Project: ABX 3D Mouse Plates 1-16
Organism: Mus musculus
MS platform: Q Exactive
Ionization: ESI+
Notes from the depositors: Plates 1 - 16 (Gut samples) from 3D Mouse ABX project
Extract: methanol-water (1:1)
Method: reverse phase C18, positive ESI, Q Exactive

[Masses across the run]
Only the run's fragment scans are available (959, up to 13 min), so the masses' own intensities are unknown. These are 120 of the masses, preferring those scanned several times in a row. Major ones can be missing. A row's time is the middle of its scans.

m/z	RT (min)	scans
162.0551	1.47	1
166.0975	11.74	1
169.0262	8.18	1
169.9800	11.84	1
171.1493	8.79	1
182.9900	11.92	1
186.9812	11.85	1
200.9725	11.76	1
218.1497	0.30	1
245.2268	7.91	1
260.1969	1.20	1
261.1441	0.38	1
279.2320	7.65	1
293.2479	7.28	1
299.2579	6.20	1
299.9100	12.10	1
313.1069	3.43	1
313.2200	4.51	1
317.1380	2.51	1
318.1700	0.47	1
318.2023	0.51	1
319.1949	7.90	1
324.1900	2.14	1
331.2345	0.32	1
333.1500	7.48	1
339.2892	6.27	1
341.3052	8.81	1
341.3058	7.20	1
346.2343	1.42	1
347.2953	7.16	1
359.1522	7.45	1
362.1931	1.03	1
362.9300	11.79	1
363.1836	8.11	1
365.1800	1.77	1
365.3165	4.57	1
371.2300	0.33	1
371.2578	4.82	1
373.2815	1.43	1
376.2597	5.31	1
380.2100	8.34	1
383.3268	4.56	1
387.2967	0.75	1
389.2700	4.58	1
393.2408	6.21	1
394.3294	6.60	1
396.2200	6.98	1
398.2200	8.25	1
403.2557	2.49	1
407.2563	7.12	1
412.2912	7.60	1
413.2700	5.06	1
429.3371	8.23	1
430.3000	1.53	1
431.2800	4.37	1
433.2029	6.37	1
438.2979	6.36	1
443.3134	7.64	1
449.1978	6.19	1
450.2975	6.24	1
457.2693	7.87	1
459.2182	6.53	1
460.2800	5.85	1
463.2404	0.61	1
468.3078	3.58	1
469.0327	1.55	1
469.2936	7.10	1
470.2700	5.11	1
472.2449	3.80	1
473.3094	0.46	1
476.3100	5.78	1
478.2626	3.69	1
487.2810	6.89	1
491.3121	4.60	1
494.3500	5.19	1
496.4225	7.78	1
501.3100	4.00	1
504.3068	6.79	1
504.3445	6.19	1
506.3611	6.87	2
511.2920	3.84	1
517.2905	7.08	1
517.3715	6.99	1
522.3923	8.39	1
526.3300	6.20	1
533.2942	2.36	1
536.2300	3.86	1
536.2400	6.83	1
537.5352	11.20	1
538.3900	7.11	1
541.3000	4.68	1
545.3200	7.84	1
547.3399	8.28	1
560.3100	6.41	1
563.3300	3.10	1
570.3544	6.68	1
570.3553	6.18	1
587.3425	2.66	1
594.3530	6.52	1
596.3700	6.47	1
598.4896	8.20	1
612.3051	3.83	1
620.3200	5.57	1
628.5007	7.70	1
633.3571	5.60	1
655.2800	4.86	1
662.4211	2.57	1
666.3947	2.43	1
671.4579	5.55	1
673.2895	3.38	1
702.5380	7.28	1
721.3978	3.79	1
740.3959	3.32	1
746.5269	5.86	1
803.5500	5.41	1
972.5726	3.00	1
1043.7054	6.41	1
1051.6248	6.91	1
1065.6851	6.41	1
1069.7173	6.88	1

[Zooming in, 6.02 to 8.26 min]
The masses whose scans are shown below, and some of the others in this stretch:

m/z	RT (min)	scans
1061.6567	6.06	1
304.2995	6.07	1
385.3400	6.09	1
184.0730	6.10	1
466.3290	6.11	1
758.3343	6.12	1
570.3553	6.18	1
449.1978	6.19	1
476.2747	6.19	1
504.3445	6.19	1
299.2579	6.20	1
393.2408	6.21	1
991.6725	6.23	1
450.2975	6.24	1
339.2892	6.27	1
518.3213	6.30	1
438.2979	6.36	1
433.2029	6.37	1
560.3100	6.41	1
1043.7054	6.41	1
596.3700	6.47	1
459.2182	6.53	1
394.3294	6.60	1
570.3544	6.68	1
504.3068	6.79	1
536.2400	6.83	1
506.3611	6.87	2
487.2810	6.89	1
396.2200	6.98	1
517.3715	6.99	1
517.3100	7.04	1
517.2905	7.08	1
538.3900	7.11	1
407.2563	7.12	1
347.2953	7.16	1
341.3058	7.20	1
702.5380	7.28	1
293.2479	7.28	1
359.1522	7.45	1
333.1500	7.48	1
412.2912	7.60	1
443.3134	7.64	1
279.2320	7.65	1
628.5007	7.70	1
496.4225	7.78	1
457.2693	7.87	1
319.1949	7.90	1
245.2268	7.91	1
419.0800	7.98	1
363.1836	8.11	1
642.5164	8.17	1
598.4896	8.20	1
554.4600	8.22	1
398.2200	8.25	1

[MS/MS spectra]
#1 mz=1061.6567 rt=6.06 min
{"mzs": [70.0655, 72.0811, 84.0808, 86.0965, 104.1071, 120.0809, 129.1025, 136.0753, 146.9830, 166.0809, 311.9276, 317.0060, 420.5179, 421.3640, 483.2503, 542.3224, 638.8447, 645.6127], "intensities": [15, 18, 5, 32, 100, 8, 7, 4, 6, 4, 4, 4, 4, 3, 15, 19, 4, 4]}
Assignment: Composition C52H100N2NaO14P2+; not identified further. Estimated probability 0.91.
Peak assignments: 146.9830 C2H5NaO4P+; 129.1025 C6H13N2O+; 120.0809 C8H10N+; 104.1071 C5H14NO+; 86.0965 C5H12N+; 84.0808 C5H10N+; 72.0811 C4H10N+; 70.0655 C4H8N+

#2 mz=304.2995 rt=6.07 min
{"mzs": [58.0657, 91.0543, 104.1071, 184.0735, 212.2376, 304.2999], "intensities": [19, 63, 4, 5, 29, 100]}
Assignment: Benzododecinium, CCCCCCCCCCCC[N+](C)(C)Cc1ccccc1 or a close isomer (C21H38N, [M]+). Estimated probability 0.95. Class: Benzene and substituted derivatives.
Peak assignments: 304.2999 precursor; 212.2376 C14H30N+ (C7H8 lost); 91.0543 C7H7+; 58.0657 C3H8N+

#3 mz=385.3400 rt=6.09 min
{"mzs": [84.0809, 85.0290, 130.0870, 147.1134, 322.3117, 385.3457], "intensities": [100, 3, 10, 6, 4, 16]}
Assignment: Likely formula C22H44N2O3 ([M+H]+, ion C22H45N2O3+). Estimated probability 0.97.
Possible structures for C22H44N2O3 [M+H]+ (probability): 18% 2-amino-6-(hexadecanoylamino)hexanoic acid, CCCCCCCCCCCCCCCC(=O)NCCCCC(N)C(=O)O; 12% Lys-C16:0, CCCCCCCCCCCCCCCC(=O)NC(CCCCN)C(=O)O; 70% none of these
Peak assignments: 385.3457 precursor; 322.3117 C21H40NO+ (CH5NO2 lost); 147.1134 C6H15N2O2+; 130.0870 C6H12NO2+; 84.0809 C5H10N+

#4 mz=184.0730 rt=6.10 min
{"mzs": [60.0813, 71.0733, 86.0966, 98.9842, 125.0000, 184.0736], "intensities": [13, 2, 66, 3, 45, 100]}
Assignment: Composition C5H15NO4P+; not identified further. Estimated probability 1.00.
Peak assignments: 184.0736 precursor; 125.0000 C2H6O4P+ (C3H9N lost); 86.0966 C5H12N+ (H3PO4 lost); 60.0813 C3H10N+ (C2H5O4P lost)

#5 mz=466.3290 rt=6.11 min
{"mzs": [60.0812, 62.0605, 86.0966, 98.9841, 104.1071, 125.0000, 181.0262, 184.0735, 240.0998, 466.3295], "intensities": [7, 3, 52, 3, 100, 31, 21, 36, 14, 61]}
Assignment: Lipid LPC O-15:1 (C23H48NO6P, [M+H]+); chains and positions are not fixed. Estimated probability 0.99.
Peak assignments: 466.3295 precursor; 240.0998 C8H19NO5P+; 184.0735 C5H15NO4P+; 181.0262 C5H10O5P+; 125.0000 C2H6O4P+; 104.1071 C5H14NO+; 86.0966 C5H12N+; 60.0812 C3H10N+

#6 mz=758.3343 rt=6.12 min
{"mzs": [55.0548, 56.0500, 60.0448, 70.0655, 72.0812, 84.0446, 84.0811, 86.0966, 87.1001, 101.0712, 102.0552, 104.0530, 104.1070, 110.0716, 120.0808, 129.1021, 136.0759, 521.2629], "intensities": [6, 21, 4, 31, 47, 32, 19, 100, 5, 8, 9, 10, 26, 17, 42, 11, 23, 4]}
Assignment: Low-mass fragments fit 136.0759 C8H10NO+, 120.0808 C8H10N+, 104.1070 C5H14NO+, 102.0552 C4H8NO2+, 101.0712 C4H9N2O+, 86.0966 C5H12N+, 84.0811 C5H10N+, 84.0446 C4H6NO+, 72.0812 C4H10N+, 70.0655 C4H8N+, 56.0500 C3H6N+, 55.0548 C4H7+. Often a marker: 136.0759 (tyrosine immonium), 120.0808 (phenylalanine immonium), 104.1070 (choline); isomers are possible.

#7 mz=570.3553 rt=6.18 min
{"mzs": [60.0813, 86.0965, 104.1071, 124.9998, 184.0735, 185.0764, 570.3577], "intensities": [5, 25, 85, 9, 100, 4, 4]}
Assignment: [M+H]+ of LPC 22:5, C30H52NO7P (rule-based lipid annotation).
Peak assignments: 570.3577 precursor; 184.0735 C5H15NO4P+; 124.9998 C2H6O4P+; 104.1071 C5H14NO+; 86.0965 C5H12N+; 60.0813 C3H10N+

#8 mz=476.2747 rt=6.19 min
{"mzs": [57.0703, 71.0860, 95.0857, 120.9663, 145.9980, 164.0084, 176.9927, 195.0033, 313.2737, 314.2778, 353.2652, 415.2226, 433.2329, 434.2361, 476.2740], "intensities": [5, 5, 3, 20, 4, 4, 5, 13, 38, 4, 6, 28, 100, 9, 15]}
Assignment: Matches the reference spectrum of LPE 16:0: C21H44NO7P, ion [M+Na]+.
Peak assignments: 476.2740 precursor; 433.2329 C19H39NaO7P+ (C2H5N lost); 415.2226 C19H37NaO6P+ (C2H7NO lost); 353.2652 C19H38NaO4+ (C2H6NO3P lost); 313.2737 C19H37O3+ (C2H7NNaO4P lost); 195.0033 C3H9NaO6P+; 176.9927 C3H7NaO5P+; 164.0084 C2H8NNaO4P+; 145.9980 C2H6NNaO3P+; 95.0857 C7H11+; 71.0860 C5H11+; 57.0703 C4H9+

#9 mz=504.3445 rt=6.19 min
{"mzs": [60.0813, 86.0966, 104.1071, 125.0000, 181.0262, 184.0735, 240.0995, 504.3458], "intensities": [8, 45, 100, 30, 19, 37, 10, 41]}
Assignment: Likely formula C26H50NO6P ([M+H]+, ion C26H51NO6P+). Estimated probability 0.94.
Peak assignments: 504.3458 precursor; 240.0995 C8H19NO5P+; 184.0735 C5H15NO4P+; 181.0262 C5H10O5P+; 125.0000 C2H6O4P+; 104.1071 C5H14NO+; 86.0966 C5H12N+; 60.0813 C3H10N+

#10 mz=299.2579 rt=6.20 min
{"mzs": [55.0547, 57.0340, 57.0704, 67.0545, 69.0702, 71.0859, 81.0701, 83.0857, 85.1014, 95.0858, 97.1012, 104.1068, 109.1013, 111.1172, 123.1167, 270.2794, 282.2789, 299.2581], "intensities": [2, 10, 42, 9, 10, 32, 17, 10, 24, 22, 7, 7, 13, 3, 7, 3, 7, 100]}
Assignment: Composition C18H35O3+; not identified further. Estimated probability 1.00.
Peak assignments: 299.2581 precursor; 123.1167 C9H15+ (C9H20O3 lost); 111.1172 C8H15+ (C10H20O3 lost); 109.1013 C8H13+ (C10H22O3 lost); 97.1012 C7H13+; 95.0858 C7H11+; 85.1014 C6H13+; 83.0857 C6H11+; 81.0701 C6H9+; 71.0859 C5H11+; 69.0702 C5H9+; 67.0545 C5H7+; 57.0704 C4H9+; 57.0340 C3H5O+; 55.0547 C4H7+

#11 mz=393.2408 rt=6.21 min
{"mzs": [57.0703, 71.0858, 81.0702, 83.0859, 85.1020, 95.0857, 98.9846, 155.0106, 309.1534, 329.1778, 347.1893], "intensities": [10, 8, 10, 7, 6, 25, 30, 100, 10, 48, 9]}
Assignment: Composition C19H38O6P+; not identified further. Estimated probability 0.96. Class: Glycerophospholipids.
Peak assignments: 155.0106 C3H8O5P+; 98.9846 H4O4P+; 95.0857 C7H11+; 85.1020 C6H13+; 83.0859 C6H11+; 81.0702 C6H9+; 71.0858 C5H11+; 57.0703 C4H9+

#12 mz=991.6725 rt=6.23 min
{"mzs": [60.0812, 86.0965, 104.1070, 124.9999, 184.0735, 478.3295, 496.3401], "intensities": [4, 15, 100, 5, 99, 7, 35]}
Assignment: Composition C48H101N2O14P2+; not identified further. Estimated probability 0.98. Class: Glycerophospholipids.
Peak assignments: 496.3401 C24H51NO7P+; 478.3295 C24H49NO6P+; 184.0735 C5H15NO4P+; 124.9999 C2H6O4P+; 104.1070 C5H14NO+; 86.0965 C5H12N+; 60.0812 C3H10N+

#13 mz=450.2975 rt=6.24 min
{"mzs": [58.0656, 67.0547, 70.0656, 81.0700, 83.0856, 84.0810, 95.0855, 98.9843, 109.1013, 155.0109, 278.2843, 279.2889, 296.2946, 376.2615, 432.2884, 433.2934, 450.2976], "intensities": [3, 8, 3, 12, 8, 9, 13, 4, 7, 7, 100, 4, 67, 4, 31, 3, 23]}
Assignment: Level 3: related to LPE O-16:1, with +C (+12.0000 Da). That gives C22H44NO6P ([M+H]+). The formula is firmer than the structure.
Peak assignments: 450.2976 precursor; 432.2884 C22H43NO5P+ (H2O lost); 376.2615 C19H39NO4P+ (C3H6O2 lost); 296.2946 C19H38NO+ (C3H7O5P lost); 278.2843 C19H36N+ (C3H9O6P lost); 155.0109 C3H8O5P+; 109.1013 C8H13+; 98.9843 H4O4P+; 95.0855 C7H11+; 84.0810 C5H10N+; 83.0856 C6H11+; 81.0700 C6H9+

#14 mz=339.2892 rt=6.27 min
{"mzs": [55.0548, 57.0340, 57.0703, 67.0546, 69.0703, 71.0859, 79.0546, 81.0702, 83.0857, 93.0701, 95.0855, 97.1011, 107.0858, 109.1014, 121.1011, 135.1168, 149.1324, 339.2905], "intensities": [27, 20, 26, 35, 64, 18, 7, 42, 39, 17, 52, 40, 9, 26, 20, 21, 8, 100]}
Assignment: Composition C21H39O3+; not identified further. Estimated probability 1.00. Class: Glycerolipids.
Peak assignments: 339.2905 precursor; 149.1324 C11H17+ (C10H22O3 lost); 135.1168 C10H15+; 121.1011 C9H13+; 109.1014 C8H13+; 107.0858 C8H11+; 97.1011 C7H13+; 95.0855 C7H11+; 93.0701 C7H9+; 83.0857 C6H11+; 81.0702 C6H9+; 79.0546 C6H7+; 71.0859 C5H11+; 69.0703 C5H9+; 67.0546 C5H7+; 57.0703 C4H9+; 57.0340 C3H5O+; 55.0548 C4H7+

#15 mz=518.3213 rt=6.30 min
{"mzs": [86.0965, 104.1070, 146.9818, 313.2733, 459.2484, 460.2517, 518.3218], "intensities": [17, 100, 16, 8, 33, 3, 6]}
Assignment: LPC 16:0, C24H50NO7P, [M+Na]+ (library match).
Peak assignments: 518.3218 precursor; 459.2484 C21H41NaO7P+ (C3H9N lost); 313.2733 C19H37O3+; 146.9818 C2H5NaO4P+; 104.1070 C5H14NO+; 86.0965 C5H12N+

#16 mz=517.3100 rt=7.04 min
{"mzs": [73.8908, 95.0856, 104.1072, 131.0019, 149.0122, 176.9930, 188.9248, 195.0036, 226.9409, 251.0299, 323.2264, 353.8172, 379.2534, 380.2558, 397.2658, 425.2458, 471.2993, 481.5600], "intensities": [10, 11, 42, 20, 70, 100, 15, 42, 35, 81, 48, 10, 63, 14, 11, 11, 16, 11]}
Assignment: Low-mass fragments fit 104.1072 C5H14NO+, 95.0856 C7H11+. Often a marker: 104.1072 (choline); isomers are possible.

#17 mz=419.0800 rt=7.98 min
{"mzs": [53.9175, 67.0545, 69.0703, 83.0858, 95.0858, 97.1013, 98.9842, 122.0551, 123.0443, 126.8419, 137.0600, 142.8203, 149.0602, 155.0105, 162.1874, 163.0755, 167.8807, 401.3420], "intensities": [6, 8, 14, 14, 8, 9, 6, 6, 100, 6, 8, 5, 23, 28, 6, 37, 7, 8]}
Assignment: Likely inorganic or metal-containing ion. This scan alone may not settle the call. Estimated probability 0.78.

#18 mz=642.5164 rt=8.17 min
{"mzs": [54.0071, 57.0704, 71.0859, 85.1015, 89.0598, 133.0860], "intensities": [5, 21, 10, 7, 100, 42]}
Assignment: [M+NH4]+ of C33H68O10; a weak lead is CCCCCCCCCCCCCCCOCCOCCOCCOCCOCCOCCOCCOCCOCCO or something close to it. Estimated probability 0.58.
Peak assignments: 133.0860 C6H13O3+; 89.0598 C4H9O2+; 85.1015 C6H13+; 71.0859 C5H11+; 57.0704 C4H9+

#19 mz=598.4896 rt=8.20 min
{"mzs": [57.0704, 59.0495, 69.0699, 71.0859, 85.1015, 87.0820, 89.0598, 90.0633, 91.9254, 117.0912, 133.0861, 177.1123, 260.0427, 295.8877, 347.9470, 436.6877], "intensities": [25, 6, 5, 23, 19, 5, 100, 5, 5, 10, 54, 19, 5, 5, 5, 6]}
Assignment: [M+NH4]+ of C31H64O9; a weak lead is CCCCCCCCCCCCCCCOCCOCCOCCOCCOCCOCCOCCOCCO or something close to it. Estimated probability 0.62.
Peak assignments: 117.0912 C6H13O2+; 85.1015 C6H13+; 71.0859 C5H11+; 69.0699 C5H9+; 59.0495 C3H7O+; 57.0704 C4H9+

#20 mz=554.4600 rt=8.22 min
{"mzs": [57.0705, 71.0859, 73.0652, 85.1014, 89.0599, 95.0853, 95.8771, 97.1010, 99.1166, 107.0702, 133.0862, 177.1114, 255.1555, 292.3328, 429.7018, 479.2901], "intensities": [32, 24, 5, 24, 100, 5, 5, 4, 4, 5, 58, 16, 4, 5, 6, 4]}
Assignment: [M+NH4]+ of C29H60O8; a weak lead is CCCCCCCCCCCCCCCOCCOCCOCCOCCOCCOCCOCCO or something close to it. Estimated probability 0.63. Class: Organooxygen compounds.
Peak assignments: 107.0702 C4H11O3+; 99.1166 C7H15+; 97.1010 C7H13+; 95.0853 C7H11+; 85.1014 C6H13+; 73.0652 C4H9O+; 71.0859 C5H11+; 57.0705 C4H9+

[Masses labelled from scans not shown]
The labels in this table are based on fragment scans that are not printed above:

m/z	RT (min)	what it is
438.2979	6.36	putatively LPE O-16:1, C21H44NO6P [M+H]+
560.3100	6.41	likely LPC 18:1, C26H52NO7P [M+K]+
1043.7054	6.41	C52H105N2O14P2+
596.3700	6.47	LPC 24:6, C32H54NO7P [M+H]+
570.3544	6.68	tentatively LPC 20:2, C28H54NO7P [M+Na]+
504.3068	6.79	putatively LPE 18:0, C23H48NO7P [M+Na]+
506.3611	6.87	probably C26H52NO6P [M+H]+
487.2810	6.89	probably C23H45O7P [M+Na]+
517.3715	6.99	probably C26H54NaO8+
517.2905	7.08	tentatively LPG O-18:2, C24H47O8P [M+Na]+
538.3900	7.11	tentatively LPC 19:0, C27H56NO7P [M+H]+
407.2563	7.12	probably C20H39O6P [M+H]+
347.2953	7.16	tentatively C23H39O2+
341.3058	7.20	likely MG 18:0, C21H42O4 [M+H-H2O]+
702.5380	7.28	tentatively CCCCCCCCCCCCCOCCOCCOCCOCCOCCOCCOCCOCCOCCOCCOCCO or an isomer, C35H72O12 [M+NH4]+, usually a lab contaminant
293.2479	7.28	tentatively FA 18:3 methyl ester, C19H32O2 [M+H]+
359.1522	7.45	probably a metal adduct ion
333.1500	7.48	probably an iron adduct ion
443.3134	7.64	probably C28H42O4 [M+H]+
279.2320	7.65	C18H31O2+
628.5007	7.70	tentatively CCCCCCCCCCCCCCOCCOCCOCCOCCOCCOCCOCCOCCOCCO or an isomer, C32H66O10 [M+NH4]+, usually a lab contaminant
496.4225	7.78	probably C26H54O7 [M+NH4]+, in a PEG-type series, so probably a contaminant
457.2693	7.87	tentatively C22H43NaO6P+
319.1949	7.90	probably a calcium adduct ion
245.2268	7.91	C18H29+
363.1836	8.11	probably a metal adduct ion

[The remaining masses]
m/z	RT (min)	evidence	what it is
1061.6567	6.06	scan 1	C52H100N2NaO14P2+
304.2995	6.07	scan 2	Benzododecinium or an isomer, C21H38N [M]+, usually a lab contaminant
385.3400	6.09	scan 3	probably C22H44N2O3 [M+H]+
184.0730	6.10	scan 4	C5H15NO4P+
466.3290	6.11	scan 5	LPC O-15:1, C23H48NO6P [M+H]+
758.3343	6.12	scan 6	unlabelled
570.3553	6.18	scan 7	LPC 22:5, C30H52NO7P [M+H]+
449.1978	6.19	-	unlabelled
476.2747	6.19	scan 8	putatively LPE 16:0, C21H44NO7P [M+Na]+
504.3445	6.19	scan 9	probably C26H50NO6P [M+H]+
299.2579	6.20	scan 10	C18H35O3+
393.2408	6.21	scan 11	C19H38O6P+
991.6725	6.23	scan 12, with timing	probably [2M+H]+ of the molecule that gives 518.3213 (putatively LPC 16:0)
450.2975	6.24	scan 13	probably C22H44NO6P [M+H]+
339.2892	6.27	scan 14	C21H39O3+
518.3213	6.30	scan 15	putatively LPC 16:0, C24H50NO7P [M+Na]+
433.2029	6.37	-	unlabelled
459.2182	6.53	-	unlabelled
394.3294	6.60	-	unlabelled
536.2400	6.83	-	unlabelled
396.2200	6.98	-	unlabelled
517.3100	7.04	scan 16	unlabelled
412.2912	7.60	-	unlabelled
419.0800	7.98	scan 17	probably an inorganic or metal-containing ion
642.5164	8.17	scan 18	tentatively CCCCCCCCCCCCCCCOCCOCCOCCOCCOCCOCCOCCOCCOCCO or an isomer, C33H68O10 [M+NH4]+, usually a lab contaminant
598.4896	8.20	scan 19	tentatively CCCCCCCCCCCCCCCOCCOCCOCCOCCOCCOCCOCCOCCO or an isomer, C31H64O9 [M+NH4]+, usually a lab contaminant
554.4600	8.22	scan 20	tentatively CCCCCCCCCCCCCCCOCCOCCOCCOCCOCCOCCOCCO or an isomer, C29H60O8 [M+NH4]+, usually a lab contaminant
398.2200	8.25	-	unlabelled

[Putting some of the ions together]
- At 6.30 min, 2 masses probably come from one molecule, putatively LPC 16:0 (C24H50NO7P): 518.3213 [M+Na]+ and 991.6725 [2M+H]+.